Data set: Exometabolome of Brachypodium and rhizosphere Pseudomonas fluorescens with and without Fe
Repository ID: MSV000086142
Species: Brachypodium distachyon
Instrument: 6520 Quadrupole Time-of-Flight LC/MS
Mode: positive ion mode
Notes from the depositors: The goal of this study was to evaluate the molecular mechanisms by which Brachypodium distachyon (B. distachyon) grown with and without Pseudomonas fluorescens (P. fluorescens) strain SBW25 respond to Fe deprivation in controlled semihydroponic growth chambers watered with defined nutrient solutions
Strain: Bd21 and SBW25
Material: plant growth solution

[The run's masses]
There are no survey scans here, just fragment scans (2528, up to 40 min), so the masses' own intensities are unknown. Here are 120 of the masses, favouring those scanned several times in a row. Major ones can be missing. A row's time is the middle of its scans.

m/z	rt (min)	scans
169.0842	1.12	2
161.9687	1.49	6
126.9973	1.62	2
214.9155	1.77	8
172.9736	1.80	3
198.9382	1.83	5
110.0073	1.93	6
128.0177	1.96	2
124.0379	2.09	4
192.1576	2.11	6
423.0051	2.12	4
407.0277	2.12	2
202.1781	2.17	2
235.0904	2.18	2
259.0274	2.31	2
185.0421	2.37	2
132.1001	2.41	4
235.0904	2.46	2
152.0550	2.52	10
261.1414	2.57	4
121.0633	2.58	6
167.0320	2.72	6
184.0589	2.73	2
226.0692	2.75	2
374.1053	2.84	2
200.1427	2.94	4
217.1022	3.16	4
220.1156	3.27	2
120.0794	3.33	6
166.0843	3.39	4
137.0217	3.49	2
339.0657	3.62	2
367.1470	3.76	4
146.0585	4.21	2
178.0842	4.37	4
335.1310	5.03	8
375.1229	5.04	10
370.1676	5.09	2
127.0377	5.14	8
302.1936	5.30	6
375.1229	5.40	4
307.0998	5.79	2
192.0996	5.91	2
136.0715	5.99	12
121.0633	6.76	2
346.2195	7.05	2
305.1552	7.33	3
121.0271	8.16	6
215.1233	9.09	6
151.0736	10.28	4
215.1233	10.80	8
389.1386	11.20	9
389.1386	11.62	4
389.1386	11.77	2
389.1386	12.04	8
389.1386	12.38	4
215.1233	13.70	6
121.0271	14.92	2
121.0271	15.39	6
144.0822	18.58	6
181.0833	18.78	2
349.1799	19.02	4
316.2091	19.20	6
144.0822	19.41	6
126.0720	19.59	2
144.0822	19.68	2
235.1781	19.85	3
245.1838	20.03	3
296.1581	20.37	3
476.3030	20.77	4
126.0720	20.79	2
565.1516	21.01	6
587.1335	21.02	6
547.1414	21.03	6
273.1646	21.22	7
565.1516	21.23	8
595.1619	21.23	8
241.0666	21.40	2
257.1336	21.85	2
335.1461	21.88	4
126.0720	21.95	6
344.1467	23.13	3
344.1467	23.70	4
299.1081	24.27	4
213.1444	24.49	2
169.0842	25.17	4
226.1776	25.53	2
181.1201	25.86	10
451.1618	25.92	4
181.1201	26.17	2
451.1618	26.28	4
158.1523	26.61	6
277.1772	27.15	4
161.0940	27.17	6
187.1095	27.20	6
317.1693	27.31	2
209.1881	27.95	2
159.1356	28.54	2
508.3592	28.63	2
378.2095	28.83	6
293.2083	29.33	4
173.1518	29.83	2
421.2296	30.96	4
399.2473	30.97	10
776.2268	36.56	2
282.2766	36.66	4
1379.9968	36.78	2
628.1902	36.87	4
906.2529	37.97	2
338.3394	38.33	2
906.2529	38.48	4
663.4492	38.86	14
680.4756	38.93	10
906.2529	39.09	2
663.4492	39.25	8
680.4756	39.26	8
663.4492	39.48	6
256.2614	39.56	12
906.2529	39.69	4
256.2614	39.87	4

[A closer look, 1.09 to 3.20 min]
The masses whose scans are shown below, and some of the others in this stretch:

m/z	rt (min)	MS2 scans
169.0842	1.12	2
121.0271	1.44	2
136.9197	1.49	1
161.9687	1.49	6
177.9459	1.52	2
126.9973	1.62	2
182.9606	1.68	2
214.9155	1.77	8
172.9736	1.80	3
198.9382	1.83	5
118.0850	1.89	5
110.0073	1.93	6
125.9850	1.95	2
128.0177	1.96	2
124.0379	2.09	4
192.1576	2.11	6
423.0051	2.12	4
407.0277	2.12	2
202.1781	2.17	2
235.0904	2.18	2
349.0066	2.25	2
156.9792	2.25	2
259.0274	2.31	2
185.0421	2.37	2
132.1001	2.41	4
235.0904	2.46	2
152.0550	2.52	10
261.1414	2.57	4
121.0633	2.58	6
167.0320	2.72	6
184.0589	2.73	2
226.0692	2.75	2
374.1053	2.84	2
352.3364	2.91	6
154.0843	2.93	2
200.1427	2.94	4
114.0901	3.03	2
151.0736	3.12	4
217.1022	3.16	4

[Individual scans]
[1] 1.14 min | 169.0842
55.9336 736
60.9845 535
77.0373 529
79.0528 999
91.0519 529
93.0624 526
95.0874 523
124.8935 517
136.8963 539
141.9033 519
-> Ion C9H13O3+, likely [M+H]+ of C9H12O3; structure open. Much of the strong signal is not assigned to this ion.

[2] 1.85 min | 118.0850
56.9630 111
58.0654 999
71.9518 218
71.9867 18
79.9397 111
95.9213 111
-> Composition C5H12NO2+; not identified further.
Peak formulas, by exact mass:
- 58.0654: C3H8N+ loss of C2H4O2

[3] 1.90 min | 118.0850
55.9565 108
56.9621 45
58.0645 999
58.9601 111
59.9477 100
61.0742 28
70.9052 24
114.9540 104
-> Composition C5H12NO2+; not identified further.
Peak formulas, by exact mass:
- 58.0645: C3H8N+ loss of C2H4O2

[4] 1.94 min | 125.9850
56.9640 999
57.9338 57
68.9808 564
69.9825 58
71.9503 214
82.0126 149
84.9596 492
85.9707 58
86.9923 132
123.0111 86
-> Probably not a sample metabolite as such: magnesium adduct ion, MgC3H4NOS+.

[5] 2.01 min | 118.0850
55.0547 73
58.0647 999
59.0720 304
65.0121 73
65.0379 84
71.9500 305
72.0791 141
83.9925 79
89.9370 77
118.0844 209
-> Composition C5H12NO2+; not identified further. Likely class: Carboxylic acids and derivatives.
Peak formulas, by exact mass:
- 55.0547: C4H7+ loss of CH5NO2
- 58.0647: C3H8N+ loss of C2H4O2
- 65.0379: C5H5+ loss of 2 H2O + NH3
- 72.0791: C4H10N+ loss of CH2O2
- 118.0844: C5H12NO2+ precursor

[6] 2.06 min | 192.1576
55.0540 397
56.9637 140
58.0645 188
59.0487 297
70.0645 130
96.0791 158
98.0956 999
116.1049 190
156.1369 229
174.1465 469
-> Formula C9H21NO3, ion [M+H]+. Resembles Triisopropanolamine (CC(O)CN(CC(C)O)CC(C)O) but not peak for peak; possibly an isomer.
Peak formulas, by exact mass:
- 55.0540: C4H7+
- 58.0645: C3H8N+ loss of C6H14O3
- 59.0487: C3H7O+ loss of C6H15NO2
- 70.0645: C4H8N+
- 96.0791: C6H10N+
- 98.0956: C6H12N+
- 156.1369: C9H18NO+ loss of 2 H2O
- 174.1465: C9H20NO2+ loss of H2O

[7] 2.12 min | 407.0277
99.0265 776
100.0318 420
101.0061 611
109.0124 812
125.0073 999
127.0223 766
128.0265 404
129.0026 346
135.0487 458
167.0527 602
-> Formula only (level 4): C18H9F3N2O4S, [M+H]+.
Peak formulas, by exact mass:
- 101.0061: C4HF2N+•

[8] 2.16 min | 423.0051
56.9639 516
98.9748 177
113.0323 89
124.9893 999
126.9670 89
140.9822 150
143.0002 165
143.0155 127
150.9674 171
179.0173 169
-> Unknown.

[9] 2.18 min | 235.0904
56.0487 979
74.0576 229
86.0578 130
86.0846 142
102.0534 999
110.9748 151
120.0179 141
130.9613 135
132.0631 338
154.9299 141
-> Ion C8H15N2O6+, likely [M+H]+ of C8H14N2O6; structure open. Likely class: Carboxylic acids and derivatives.
Peak formulas, by exact mass:
- 56.0487: C3H6N+ loss of C5H9NO6
- 102.0534: C4H8NO2+ loss of C4H7NO4
Chance of each structure for C8H14N2O6 [M+H]+:
- Ethylenediaminetriacetic acid, O=C(O)CNCCN(CC(=O)O)CC(=O)O, p=0.38
- something else, p=0.62

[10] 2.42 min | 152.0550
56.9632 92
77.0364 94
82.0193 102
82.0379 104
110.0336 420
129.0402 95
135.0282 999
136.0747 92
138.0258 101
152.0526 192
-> Composition C5H6N5O+; not identified further.
Peak formulas, by exact mass:
- 110.0336: C4H4N3O+ loss of CH2N2
- 135.0282: C5H3N4O+ loss of NH3

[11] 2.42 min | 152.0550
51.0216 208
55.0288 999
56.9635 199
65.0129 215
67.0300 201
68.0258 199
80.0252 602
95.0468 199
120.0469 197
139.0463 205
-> Composition C5H6N5O+; not identified further.
Peak formulas, by exact mass:
- 55.0288: C2H3N2+ loss of C3H3N3O
- 65.0129: C3HN2+ loss of C2H5N3O
- 95.0468: C4H5N3+•

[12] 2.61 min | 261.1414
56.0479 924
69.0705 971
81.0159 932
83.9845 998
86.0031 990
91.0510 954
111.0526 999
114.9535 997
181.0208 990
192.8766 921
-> Ion formula probably C11H21N2O5+. This scan alone may not settle the call.

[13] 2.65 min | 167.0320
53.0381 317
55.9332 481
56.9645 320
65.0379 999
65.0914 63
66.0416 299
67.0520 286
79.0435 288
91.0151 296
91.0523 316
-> Ion C8H7O4+, likely [M+H]+ of C8H6O4; structure open. Much of the strong signal is not assigned to this ion.

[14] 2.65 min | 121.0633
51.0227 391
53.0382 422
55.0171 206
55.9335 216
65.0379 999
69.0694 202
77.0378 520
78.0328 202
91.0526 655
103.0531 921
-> Composition C8H9O+; not identified further.
Peak formulas, by exact mass:
- 51.0227: C4H3+ loss of C4H6O
- 53.0382: C4H5+ loss of C4H4O
- 55.0171: C3H3O+ loss of C5H6
- 65.0379: C5H5+ loss of C3H4O
- 77.0378: C6H5+ loss of C2H4O
- 91.0526: C7H7+ loss of CH2O
- 103.0531: C8H7+ loss of H2O

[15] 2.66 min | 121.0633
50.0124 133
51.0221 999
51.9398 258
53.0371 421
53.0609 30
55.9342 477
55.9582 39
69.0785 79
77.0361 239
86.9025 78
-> Composition C8H9O+; not identified further. This scan alone may not settle the call.
Peak formulas, by exact mass:
- 51.0221: C4H3+ loss of C4H6O
- 53.0371: C4H5+ loss of C4H4O

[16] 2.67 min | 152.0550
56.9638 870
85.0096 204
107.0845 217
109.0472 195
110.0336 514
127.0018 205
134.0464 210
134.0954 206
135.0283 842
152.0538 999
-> Losses from the precursor: NH3 to 135.0283. Small ions: 110.0336 C4H4N3O+.

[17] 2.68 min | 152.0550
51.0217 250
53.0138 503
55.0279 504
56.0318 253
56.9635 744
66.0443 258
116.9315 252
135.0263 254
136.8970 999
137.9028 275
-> Ion formula probably C5H6N5O+. Much of the strong signal is not assigned to this ion.

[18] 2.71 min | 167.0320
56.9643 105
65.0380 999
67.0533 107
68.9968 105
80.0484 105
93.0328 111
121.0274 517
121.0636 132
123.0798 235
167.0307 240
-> Ion C8H7O4+, likely [M+H]+ of C8H6O4; structure open.
Peak formulas, by exact mass:
- 65.0380: C5H5+ loss of C3H2O4
- 67.0533: C5H7+ loss of C3O4
- 68.9968: C3HO2+ loss of C5H6O2
- 93.0328: C6H5O+ loss of C2H2O3
- 121.0274: C7H5O2+ loss of CH2O2
- 167.0307: C8H7O4+ precursor

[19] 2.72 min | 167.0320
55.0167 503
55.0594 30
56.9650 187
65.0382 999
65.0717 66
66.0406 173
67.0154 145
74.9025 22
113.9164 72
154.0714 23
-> Ion C8H7O4+, likely [M+H]+ of C8H6O4; structure open.
Peak formulas, by exact mass:
- 55.0167: C3H3O+ loss of C5H4O3
- 65.0382: C5H5+ loss of C3H2O4
Chance of each structure for C8H6O4 [M+H]+:
- (5-formyl-2-hydroxyphenyl) formate, O=COc1cc(C=O)ccc1O, p=0.07
- COc1c(O)c2oc1cc2C=O, p=0.05
- something else, p=0.88

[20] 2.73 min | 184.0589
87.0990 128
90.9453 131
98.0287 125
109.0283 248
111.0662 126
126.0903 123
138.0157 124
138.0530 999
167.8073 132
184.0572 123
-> Ion C8H10NO4+, likely [M+H]+ of C8H9NO4; structure open.
Peak formulas, by exact mass:
- 109.0283: C6H5O2+ loss of C2H5NO2
- 138.0530: C7H8NO2+ loss of CH2O2
- 184.0572: C8H10NO4+ precursor

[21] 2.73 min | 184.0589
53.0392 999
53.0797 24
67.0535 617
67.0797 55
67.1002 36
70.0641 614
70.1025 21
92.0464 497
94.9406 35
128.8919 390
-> Ion C8H10NO4+, likely [M+H]+ of C8H9NO4; structure open.
Peak formulas, by exact mass:
- 53.0392: C4H5+ loss of C4H5NO4
- 67.0535: C5H7+ loss of C3H3NO4
- 70.0641: C4H8N+ loss of C4H2O4

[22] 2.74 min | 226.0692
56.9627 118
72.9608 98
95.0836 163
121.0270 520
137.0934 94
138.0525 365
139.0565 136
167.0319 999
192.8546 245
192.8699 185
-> Composition C10H12NO5+; not identified further.
Peak formulas, by exact mass:
- 121.0270: C7H5O2+ loss of C3H7NO3
- 167.0319: C8H7O4+ loss of C2H5NO

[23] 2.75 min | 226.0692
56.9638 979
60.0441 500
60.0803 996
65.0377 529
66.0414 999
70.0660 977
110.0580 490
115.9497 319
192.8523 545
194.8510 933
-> Composition C10H12NO5+; not identified further. This scan alone may not settle the call. Much of the strong signal is not assigned to this ion.

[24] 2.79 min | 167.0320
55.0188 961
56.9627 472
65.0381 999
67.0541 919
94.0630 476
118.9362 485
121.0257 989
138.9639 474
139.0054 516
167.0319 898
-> Ion C8H7O4+, likely [M+H]+ of C8H6O4; structure open.

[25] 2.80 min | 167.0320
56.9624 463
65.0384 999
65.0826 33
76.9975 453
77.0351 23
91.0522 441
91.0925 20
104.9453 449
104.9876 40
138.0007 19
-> Ion formula probably C8H7O4+. Much of the strong signal is not assigned to this ion.

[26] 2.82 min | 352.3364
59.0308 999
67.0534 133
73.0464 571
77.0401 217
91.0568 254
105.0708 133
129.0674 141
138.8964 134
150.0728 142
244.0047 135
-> Small ions: 67.0534 C5H7+.

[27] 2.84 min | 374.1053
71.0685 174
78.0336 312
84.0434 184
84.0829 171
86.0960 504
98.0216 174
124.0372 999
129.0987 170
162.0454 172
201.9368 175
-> Ion formula probably C15H20NO10+.
Peak formulas, by exact mass:
- 78.0336: C5H4N+
- 84.0434: C4H6NO+
- 86.0960: C5H12N+
- 124.0372: C6H6NO2+

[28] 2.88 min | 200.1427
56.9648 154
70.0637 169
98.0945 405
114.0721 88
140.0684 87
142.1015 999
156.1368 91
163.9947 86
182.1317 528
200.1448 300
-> Losses from the precursor: H2O to 182.1317. Small ions: 70.0637 C4H8N+. Commonly read as 70.0637 (proline immonium), though other structures fit.

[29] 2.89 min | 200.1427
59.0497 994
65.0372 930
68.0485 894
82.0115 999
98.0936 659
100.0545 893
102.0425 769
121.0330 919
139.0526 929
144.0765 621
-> Small ions: 68.0485 C4H6N+.

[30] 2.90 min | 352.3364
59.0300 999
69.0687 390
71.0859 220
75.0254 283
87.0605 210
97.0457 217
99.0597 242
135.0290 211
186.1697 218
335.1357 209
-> Small ions: 71.0859 C5H11+, 69.0687 C5H9+.

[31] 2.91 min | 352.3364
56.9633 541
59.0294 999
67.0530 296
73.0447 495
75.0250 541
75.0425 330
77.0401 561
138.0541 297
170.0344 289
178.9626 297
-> Small ions: 138.0541 C7H8NO2+, 75.0425 C3H7O2+, 67.0530 C5H7+.

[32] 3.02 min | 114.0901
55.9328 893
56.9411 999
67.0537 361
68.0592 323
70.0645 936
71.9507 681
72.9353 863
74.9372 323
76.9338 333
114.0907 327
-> Ion C6H12NO+, likely [M+H]+ of C6H11NO; structure open. Much of the strong signal is not assigned to this ion.

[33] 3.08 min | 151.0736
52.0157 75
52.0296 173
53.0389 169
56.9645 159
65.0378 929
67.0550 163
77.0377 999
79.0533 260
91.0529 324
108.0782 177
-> Composition C9H11O2+; not identified further.
Peak formulas, by exact mass:
- 53.0389: C4H5+ loss of C5H6O2
- 65.0378: C5H5+ loss of C4H6O2
- 77.0377: C6H5+ loss of C3H6O2
- 79.0533: C6H7+ loss of C3H4O2
- 91.0529: C7H7+ loss of C2H4O2

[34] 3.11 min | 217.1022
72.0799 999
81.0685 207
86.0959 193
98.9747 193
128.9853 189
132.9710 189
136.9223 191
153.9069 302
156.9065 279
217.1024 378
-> Small ions: 81.0685 C6H9+.

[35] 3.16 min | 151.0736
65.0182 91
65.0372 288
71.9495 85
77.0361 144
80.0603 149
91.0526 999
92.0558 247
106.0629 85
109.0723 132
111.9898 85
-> Ion C9H11O2+, likely [M+H]+ of C9H10O2; structure open.
Peak formulas, by exact mass:
- 65.0372: C5H5+ loss of C4H6O2
- 91.0526: C7H7+ loss of C2H4O2

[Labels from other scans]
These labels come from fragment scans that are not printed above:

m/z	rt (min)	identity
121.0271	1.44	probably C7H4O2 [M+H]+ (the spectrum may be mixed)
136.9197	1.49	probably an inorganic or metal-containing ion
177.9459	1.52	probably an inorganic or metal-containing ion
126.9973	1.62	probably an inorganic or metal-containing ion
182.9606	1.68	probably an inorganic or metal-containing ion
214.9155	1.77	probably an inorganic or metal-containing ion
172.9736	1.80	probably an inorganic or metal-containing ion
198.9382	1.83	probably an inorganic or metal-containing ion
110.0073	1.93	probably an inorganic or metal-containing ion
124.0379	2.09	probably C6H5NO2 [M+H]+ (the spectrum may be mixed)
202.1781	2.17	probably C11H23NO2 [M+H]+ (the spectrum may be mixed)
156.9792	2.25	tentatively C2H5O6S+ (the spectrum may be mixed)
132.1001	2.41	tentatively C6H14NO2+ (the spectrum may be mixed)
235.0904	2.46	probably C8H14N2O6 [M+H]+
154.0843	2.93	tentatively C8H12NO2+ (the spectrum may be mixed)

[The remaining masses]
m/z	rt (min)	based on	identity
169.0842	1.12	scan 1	probably C9H12O3 [M+H]+ (the spectrum may be mixed)
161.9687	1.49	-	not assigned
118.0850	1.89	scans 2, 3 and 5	C5H12NO2+
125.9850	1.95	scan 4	probably a magnesium adduct ion
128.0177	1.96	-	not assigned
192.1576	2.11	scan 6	tentatively Triisopropanolamine or an isomer, C9H21NO3 [M+H]+, usually a lab contaminant
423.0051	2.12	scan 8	not assigned
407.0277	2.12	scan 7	probably C18H9F3N2O4S [M+H]+
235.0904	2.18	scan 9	probably C8H14N2O6 [M+H]+
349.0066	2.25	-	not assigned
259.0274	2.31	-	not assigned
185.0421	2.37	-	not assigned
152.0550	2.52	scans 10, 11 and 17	C5H6N5O+
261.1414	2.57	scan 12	tentatively C11H21N2O5+
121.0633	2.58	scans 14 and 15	C8H9O+
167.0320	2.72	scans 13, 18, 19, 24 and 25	probably C8H6O4 [M+H]+ (the spectrum may be mixed)
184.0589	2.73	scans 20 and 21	probably C8H9NO4 [M+H]+
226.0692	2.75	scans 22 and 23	C10H12NO5+
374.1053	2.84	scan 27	tentatively C15H20NO10+
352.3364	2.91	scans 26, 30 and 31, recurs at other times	not assigned (perhaps background, or a peak's tail)
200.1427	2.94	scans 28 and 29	not assigned
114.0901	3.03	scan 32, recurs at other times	probably C6H11NO [M+H]+ (the spectrum may be mixed) (perhaps background, or a peak's tail)
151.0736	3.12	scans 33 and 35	probably C9H10O2 [M+H]+
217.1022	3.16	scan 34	not assigned